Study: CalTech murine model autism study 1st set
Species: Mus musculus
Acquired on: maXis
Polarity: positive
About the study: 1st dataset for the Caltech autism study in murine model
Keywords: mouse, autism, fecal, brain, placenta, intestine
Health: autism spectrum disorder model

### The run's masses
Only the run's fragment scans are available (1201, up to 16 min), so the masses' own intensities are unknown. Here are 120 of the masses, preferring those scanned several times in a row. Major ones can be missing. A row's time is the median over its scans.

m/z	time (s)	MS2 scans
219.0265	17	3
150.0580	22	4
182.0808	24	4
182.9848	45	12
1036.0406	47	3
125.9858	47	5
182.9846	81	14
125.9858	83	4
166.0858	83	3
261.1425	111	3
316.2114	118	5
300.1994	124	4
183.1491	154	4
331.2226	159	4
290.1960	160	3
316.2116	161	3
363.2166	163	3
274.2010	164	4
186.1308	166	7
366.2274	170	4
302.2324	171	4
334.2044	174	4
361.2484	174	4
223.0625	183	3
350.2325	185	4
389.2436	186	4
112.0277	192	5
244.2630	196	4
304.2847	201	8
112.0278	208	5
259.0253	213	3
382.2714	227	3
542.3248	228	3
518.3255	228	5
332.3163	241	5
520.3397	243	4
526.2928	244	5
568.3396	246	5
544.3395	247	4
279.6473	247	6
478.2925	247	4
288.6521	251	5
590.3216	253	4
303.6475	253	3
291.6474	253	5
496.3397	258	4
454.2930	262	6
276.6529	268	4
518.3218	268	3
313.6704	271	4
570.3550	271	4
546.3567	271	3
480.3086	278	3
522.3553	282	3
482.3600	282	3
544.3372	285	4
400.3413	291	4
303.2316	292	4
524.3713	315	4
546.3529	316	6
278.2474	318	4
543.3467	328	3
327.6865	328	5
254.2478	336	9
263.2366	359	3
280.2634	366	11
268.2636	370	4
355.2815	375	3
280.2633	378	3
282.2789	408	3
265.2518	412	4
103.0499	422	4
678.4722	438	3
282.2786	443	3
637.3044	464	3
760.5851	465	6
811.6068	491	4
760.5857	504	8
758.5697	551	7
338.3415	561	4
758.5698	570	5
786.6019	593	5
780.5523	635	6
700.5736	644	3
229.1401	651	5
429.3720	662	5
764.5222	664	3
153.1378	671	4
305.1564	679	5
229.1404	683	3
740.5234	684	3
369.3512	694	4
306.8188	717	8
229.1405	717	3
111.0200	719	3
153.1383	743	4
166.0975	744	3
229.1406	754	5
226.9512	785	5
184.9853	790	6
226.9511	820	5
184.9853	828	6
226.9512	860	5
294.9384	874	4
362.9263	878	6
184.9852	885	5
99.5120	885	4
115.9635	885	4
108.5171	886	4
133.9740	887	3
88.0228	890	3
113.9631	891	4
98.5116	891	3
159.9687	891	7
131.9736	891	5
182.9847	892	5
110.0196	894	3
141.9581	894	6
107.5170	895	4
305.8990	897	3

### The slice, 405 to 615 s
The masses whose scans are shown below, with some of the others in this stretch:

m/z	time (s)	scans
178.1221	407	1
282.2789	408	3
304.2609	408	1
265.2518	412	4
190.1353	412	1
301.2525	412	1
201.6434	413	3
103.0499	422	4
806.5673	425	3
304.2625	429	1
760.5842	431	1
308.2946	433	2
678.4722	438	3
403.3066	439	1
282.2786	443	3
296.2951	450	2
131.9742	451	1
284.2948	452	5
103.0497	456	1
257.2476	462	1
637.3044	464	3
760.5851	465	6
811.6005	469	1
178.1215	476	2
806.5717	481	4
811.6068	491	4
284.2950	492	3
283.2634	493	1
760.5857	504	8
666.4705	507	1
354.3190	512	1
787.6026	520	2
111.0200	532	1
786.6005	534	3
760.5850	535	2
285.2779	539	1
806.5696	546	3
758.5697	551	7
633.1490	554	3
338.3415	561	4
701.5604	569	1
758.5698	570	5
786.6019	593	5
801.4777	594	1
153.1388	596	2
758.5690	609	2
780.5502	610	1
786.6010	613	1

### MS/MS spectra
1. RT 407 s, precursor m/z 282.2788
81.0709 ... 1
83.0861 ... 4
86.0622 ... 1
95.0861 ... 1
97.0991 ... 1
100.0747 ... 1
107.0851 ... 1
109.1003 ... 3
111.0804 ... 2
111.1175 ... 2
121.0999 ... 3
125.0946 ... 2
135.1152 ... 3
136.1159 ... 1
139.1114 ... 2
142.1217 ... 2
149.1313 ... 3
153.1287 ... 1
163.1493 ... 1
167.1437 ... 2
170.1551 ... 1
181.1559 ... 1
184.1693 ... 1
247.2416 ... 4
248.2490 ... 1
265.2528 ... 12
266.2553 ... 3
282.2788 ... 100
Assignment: Ion C18H36NO+, likely [M+H]+ of C18H35NO; structure open. Estimated probability 0.87. Class: Fatty Acyls.
Peaks:
- 83.0861: C6H11+ loss of C12H25NO
- 95.0861: C7H11+ loss of C11H25NO
- 100.0747: C5H10NO+ loss of C13H26
- 107.0851: C8H11+
- 109.1003: C8H13+ loss of C10H23NO
- 111.0804: C7H11O+ loss of C11H25N
- 111.1175: C8H15+ loss of C10H21NO
- 121.0999: C9H13+
- 139.1114: C9H15O+ loss of C9H21N
- 142.1217: C8H16NO+ loss of C10H20
- 149.1313: C11H17+
- 184.1693: C11H22NO+ loss of C7H14
- 247.2416: C18H31+ loss of H2O + NH3
- 265.2528: C18H33O+ loss of NH3
- 282.2788: C18H36NO+ precursor

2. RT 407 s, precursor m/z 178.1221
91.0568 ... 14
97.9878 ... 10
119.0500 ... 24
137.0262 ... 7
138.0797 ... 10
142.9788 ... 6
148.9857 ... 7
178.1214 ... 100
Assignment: Composition C11H16NO+; not identified further. This scan alone may not settle the call.

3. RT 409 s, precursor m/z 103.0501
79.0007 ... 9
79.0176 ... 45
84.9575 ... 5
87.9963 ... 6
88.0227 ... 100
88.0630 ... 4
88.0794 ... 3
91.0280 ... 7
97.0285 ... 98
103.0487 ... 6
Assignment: Best ion formula, uncertain: C3H7N2O2+. This scan alone may not settle the call. Much of the strong signal is not assigned to this ion.

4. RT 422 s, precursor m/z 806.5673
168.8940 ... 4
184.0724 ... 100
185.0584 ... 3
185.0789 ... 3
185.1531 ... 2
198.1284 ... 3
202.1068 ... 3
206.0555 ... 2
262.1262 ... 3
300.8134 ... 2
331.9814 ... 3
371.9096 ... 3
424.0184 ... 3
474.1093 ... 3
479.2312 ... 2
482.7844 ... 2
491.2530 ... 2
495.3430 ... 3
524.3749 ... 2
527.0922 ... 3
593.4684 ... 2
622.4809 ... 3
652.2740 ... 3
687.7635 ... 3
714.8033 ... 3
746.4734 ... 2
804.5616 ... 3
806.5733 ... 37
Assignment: Level 3: PC 38:6 | C46H80NO8P | [M+H]+.
Peaks:
- 184.0724: C5H15NO4P+
- 806.5733: C46H81NO8P+ precursor

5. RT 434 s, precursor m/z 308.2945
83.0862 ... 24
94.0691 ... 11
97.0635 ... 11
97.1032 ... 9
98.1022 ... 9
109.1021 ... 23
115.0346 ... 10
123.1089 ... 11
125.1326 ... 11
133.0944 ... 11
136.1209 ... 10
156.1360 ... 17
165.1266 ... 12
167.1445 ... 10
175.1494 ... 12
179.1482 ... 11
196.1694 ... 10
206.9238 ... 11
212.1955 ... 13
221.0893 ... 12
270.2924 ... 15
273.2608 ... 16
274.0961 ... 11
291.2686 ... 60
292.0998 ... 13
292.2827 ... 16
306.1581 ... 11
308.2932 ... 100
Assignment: Best ion formula, uncertain: C20H38NO+.

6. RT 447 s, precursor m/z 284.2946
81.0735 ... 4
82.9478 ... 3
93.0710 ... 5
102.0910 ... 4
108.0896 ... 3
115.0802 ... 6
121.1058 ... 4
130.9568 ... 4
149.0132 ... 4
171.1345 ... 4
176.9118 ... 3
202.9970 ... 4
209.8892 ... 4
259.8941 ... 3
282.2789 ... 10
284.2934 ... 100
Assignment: Ion C18H38NO+, likely [M+H]+ of C18H37NO; structure open.

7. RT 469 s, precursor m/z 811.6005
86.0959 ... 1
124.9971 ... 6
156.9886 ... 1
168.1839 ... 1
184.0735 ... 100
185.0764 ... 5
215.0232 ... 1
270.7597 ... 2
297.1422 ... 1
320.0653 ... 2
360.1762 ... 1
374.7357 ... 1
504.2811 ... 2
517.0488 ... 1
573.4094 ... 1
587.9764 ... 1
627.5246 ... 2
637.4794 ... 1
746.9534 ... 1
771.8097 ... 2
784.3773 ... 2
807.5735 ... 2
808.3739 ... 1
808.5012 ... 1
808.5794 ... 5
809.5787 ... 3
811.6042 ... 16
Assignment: Likely the lipid PC 38:4 (C46H84NO8P, [M+H]+). What was isolated is the M+1 isotope of that ion. Estimated probability 0.71.

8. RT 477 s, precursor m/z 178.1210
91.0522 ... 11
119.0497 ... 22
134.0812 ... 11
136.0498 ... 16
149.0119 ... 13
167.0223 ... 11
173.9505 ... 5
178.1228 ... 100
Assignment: No annotation.

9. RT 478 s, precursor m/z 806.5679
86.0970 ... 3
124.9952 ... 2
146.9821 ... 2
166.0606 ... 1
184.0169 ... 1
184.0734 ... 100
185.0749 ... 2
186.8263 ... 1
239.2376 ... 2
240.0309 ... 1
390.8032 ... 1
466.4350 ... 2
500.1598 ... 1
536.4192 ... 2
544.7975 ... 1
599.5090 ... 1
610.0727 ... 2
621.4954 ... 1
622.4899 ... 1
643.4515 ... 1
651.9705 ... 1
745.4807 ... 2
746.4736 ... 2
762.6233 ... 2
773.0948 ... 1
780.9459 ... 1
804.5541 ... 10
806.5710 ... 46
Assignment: A weak lead: PC O-38:7;O, C46H80NO8P, [M+H]+. Another ion of the same compound would help confirm this. Estimated probability 0.62.
Peaks:
- 184.0734: C5H15NO4P+
- 806.5710: C46H81NO8P+ precursor

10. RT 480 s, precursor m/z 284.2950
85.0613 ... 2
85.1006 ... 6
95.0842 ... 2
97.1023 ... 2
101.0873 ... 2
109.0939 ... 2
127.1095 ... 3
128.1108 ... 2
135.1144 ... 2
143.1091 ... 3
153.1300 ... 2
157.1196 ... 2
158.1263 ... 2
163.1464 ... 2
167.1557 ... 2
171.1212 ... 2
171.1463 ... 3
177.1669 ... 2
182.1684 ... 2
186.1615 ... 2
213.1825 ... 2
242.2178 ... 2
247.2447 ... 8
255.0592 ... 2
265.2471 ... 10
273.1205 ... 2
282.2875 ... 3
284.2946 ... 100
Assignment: Best ion formula, uncertain: C18H38NO+. This scan alone may not settle the call.

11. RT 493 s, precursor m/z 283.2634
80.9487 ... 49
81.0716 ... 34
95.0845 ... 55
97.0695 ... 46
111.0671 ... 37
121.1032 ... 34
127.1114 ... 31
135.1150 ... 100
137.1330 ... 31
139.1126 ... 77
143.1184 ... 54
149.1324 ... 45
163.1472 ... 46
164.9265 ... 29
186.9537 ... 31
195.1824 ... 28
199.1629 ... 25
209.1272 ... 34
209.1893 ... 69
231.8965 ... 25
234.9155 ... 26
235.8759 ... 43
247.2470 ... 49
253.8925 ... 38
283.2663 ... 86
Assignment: By mass alone: 127.1114 C8H15O+.

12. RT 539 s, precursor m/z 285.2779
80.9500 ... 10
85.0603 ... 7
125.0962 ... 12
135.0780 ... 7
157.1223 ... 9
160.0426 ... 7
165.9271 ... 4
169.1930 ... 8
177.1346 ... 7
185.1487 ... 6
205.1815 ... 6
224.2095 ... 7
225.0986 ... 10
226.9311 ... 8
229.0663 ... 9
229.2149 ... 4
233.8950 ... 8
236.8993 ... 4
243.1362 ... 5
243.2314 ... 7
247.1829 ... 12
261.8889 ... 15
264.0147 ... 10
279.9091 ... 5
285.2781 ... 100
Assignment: Best ion formula, uncertain: C18H37O2+. This scan alone may not settle the call.

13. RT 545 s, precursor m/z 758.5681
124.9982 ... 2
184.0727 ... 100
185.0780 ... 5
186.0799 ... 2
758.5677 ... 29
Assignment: A weak lead: PC 34:2, C42H80NO8P, [M+H]+. Estimated probability 0.54.
Peaks:
- 184.0727: C5H15NO4P+
- 758.5677: C42H81NO8P+ precursor

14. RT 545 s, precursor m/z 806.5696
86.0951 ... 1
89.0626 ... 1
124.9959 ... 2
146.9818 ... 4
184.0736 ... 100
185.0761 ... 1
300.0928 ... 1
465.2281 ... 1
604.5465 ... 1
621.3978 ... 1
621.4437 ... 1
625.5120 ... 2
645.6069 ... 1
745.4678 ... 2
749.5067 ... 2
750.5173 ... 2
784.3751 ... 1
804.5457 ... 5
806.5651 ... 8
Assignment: Ion C46H81NO8P+, likely [M+H]+ of C46H80NO8P; structure open. Estimated probability 0.92. Class: Glycerophospholipids.
Peaks:
- 184.0736: C5H15NO4P+
- 806.5651: C46H81NO8P+ precursor

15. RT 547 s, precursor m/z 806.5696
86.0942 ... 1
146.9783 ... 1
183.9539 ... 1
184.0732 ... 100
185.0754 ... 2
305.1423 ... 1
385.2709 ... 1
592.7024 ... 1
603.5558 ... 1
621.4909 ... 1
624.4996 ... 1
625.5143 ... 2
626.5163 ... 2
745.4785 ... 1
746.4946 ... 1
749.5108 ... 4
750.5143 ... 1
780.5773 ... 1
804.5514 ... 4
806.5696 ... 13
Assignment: PC 38:6, C46H80NO8P, [M+H]+; phosphatidylcholine by its class-specific fragments. Sum composition; the individual chains are not resolved.
Peaks:
- 184.0732: C5H15NO4P+
- 806.5696: C46H81NO8P+ precursor

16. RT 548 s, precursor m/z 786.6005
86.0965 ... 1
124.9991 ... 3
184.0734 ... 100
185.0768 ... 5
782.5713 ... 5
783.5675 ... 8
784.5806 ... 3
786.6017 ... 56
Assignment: [M+H]+ of PC 36:2, C44H84NO8P (rule-based lipid annotation). Sum composition; the individual chains are not resolved.
Peaks:
- 184.0734: C5H15NO4P+
- 786.6017: C44H85NO8P+ precursor

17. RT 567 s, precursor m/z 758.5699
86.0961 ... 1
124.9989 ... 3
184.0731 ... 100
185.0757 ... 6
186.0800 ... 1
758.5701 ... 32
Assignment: Lipid: PC 34:2 (C42H80NO8P, [M+H]+).
Peaks:
- 184.0731: C5H15NO4P+
- 758.5701: C42H81NO8P+ precursor

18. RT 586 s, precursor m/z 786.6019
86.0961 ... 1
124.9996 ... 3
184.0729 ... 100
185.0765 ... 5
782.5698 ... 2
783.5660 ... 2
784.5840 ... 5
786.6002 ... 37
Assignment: Level 3: PC 36:2 | C44H84NO8P | [M+H]+. Only the total of carbons and double bonds is known.
Peaks:
- 184.0729: C5H15NO4P+
- 786.6002: C44H85NO8P+ precursor

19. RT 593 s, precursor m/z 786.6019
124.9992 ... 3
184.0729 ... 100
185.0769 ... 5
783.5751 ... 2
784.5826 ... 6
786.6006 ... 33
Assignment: phosphatidylcholine; PC 36:2; C44H84NO8P; [M+H]+. Only the total of carbons and double bonds is known.
Peaks:
- 184.0729: C5H15NO4P+
- 786.6006: C44H85NO8P+ precursor

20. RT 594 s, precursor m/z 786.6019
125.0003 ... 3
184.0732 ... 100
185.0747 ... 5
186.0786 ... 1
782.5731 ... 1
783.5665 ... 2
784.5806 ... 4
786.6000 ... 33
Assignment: phosphatidylcholine; PC 36:2; C44H84NO8P; [M+H]+.
Peaks:
- 184.0732: C5H15NO4P+
- 786.6000: C44H85NO8P+ precursor

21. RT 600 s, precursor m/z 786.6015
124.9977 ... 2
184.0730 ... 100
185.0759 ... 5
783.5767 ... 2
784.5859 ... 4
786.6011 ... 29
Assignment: Level 3: PC 36:2 | C44H84NO8P | [M+H]+. Only the total of carbons and double bonds is known.
Peaks:
- 184.0730: C5H15NO4P+
- 786.6011: C44H85NO8P+ precursor

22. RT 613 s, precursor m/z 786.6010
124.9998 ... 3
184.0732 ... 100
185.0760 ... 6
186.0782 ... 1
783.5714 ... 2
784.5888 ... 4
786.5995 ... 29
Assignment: [M+H]+ of PC 36:2, C44H84NO8P (rule-based lipid annotation). Only the total of carbons and double bonds is known.
Peaks:
- 184.0732: C5H15NO4P+
- 786.5995: C44H85NO8P+ precursor

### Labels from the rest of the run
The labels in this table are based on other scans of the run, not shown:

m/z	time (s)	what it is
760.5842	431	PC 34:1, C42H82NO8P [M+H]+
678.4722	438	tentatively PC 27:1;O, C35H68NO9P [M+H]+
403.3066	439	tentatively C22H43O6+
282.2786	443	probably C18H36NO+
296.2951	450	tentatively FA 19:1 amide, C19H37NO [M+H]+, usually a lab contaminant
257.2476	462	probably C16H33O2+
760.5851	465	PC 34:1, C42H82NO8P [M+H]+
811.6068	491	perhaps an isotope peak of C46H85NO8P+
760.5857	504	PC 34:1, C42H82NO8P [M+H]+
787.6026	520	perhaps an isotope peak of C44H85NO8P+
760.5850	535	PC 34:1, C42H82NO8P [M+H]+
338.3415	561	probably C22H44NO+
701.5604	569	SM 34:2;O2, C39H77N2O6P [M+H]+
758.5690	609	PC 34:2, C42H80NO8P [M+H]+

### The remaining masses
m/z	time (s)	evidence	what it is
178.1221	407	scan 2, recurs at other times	probably C11H16NO+ (perhaps background, or a peak's tail)
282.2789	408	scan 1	probably C18H35NO [M+H]+
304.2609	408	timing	probably [M+Na]+ of the molecule that gives 282.2789 (C18H35NO)
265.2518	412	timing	probably [M+H-NH3]+ of the molecule that gives 282.2789 (C18H35NO)
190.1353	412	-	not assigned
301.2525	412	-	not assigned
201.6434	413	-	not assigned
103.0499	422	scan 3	tentatively C3H7N2O2+ (the spectrum may be mixed)
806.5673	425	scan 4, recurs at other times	PC 38:6, C46H80NO8P [M+H]+ (perhaps background, or a peak's tail)
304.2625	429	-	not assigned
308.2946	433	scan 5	tentatively C20H38NO+
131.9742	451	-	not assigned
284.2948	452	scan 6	probably C18H37NO [M+H]+
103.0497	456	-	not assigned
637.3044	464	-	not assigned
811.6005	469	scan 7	perhaps an isotope peak of C46H85NO8P+
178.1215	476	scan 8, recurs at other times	not assigned (perhaps background, or a peak's tail)
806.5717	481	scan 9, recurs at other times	tentatively PC O-38:7;O, C46H80NO8P [M+H]+ (perhaps background, or a peak's tail)
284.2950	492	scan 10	tentatively C18H38NO+
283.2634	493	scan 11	not assigned
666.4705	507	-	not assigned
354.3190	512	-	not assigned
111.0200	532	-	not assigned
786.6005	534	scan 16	PC 36:2, C44H84NO8P [M+H]+
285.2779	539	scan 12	tentatively C18H37O2+
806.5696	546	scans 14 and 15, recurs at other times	PC 38:6, C46H80NO8P [M+H]+ (perhaps background, or a peak's tail)
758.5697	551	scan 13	tentatively PC 34:2, C42H80NO8P [M+H]+
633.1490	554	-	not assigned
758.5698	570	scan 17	PC 34:2, C42H80NO8P [M+H]+
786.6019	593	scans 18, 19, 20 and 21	PC 36:2, C44H84NO8P [M+H]+
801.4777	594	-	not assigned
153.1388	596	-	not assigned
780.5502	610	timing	probably [M+Na]+ of the molecule that gives 758.5690 (PC 34:2)
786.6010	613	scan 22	PC 36:2, C44H84NO8P [M+H]+

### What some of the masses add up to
- At 408 s, 3 masses probably come from one molecule, C18H35NO: 282.2789 [M+H]+, 304.2609 [M+Na]+ and 265.2518 [M+H-NH3]+.
- At 609 s, 2 masses probably come from one molecule, PC 34:2 (C42H80NO8P): 758.5690 [M+H]+ and 780.5502 [M+Na]+.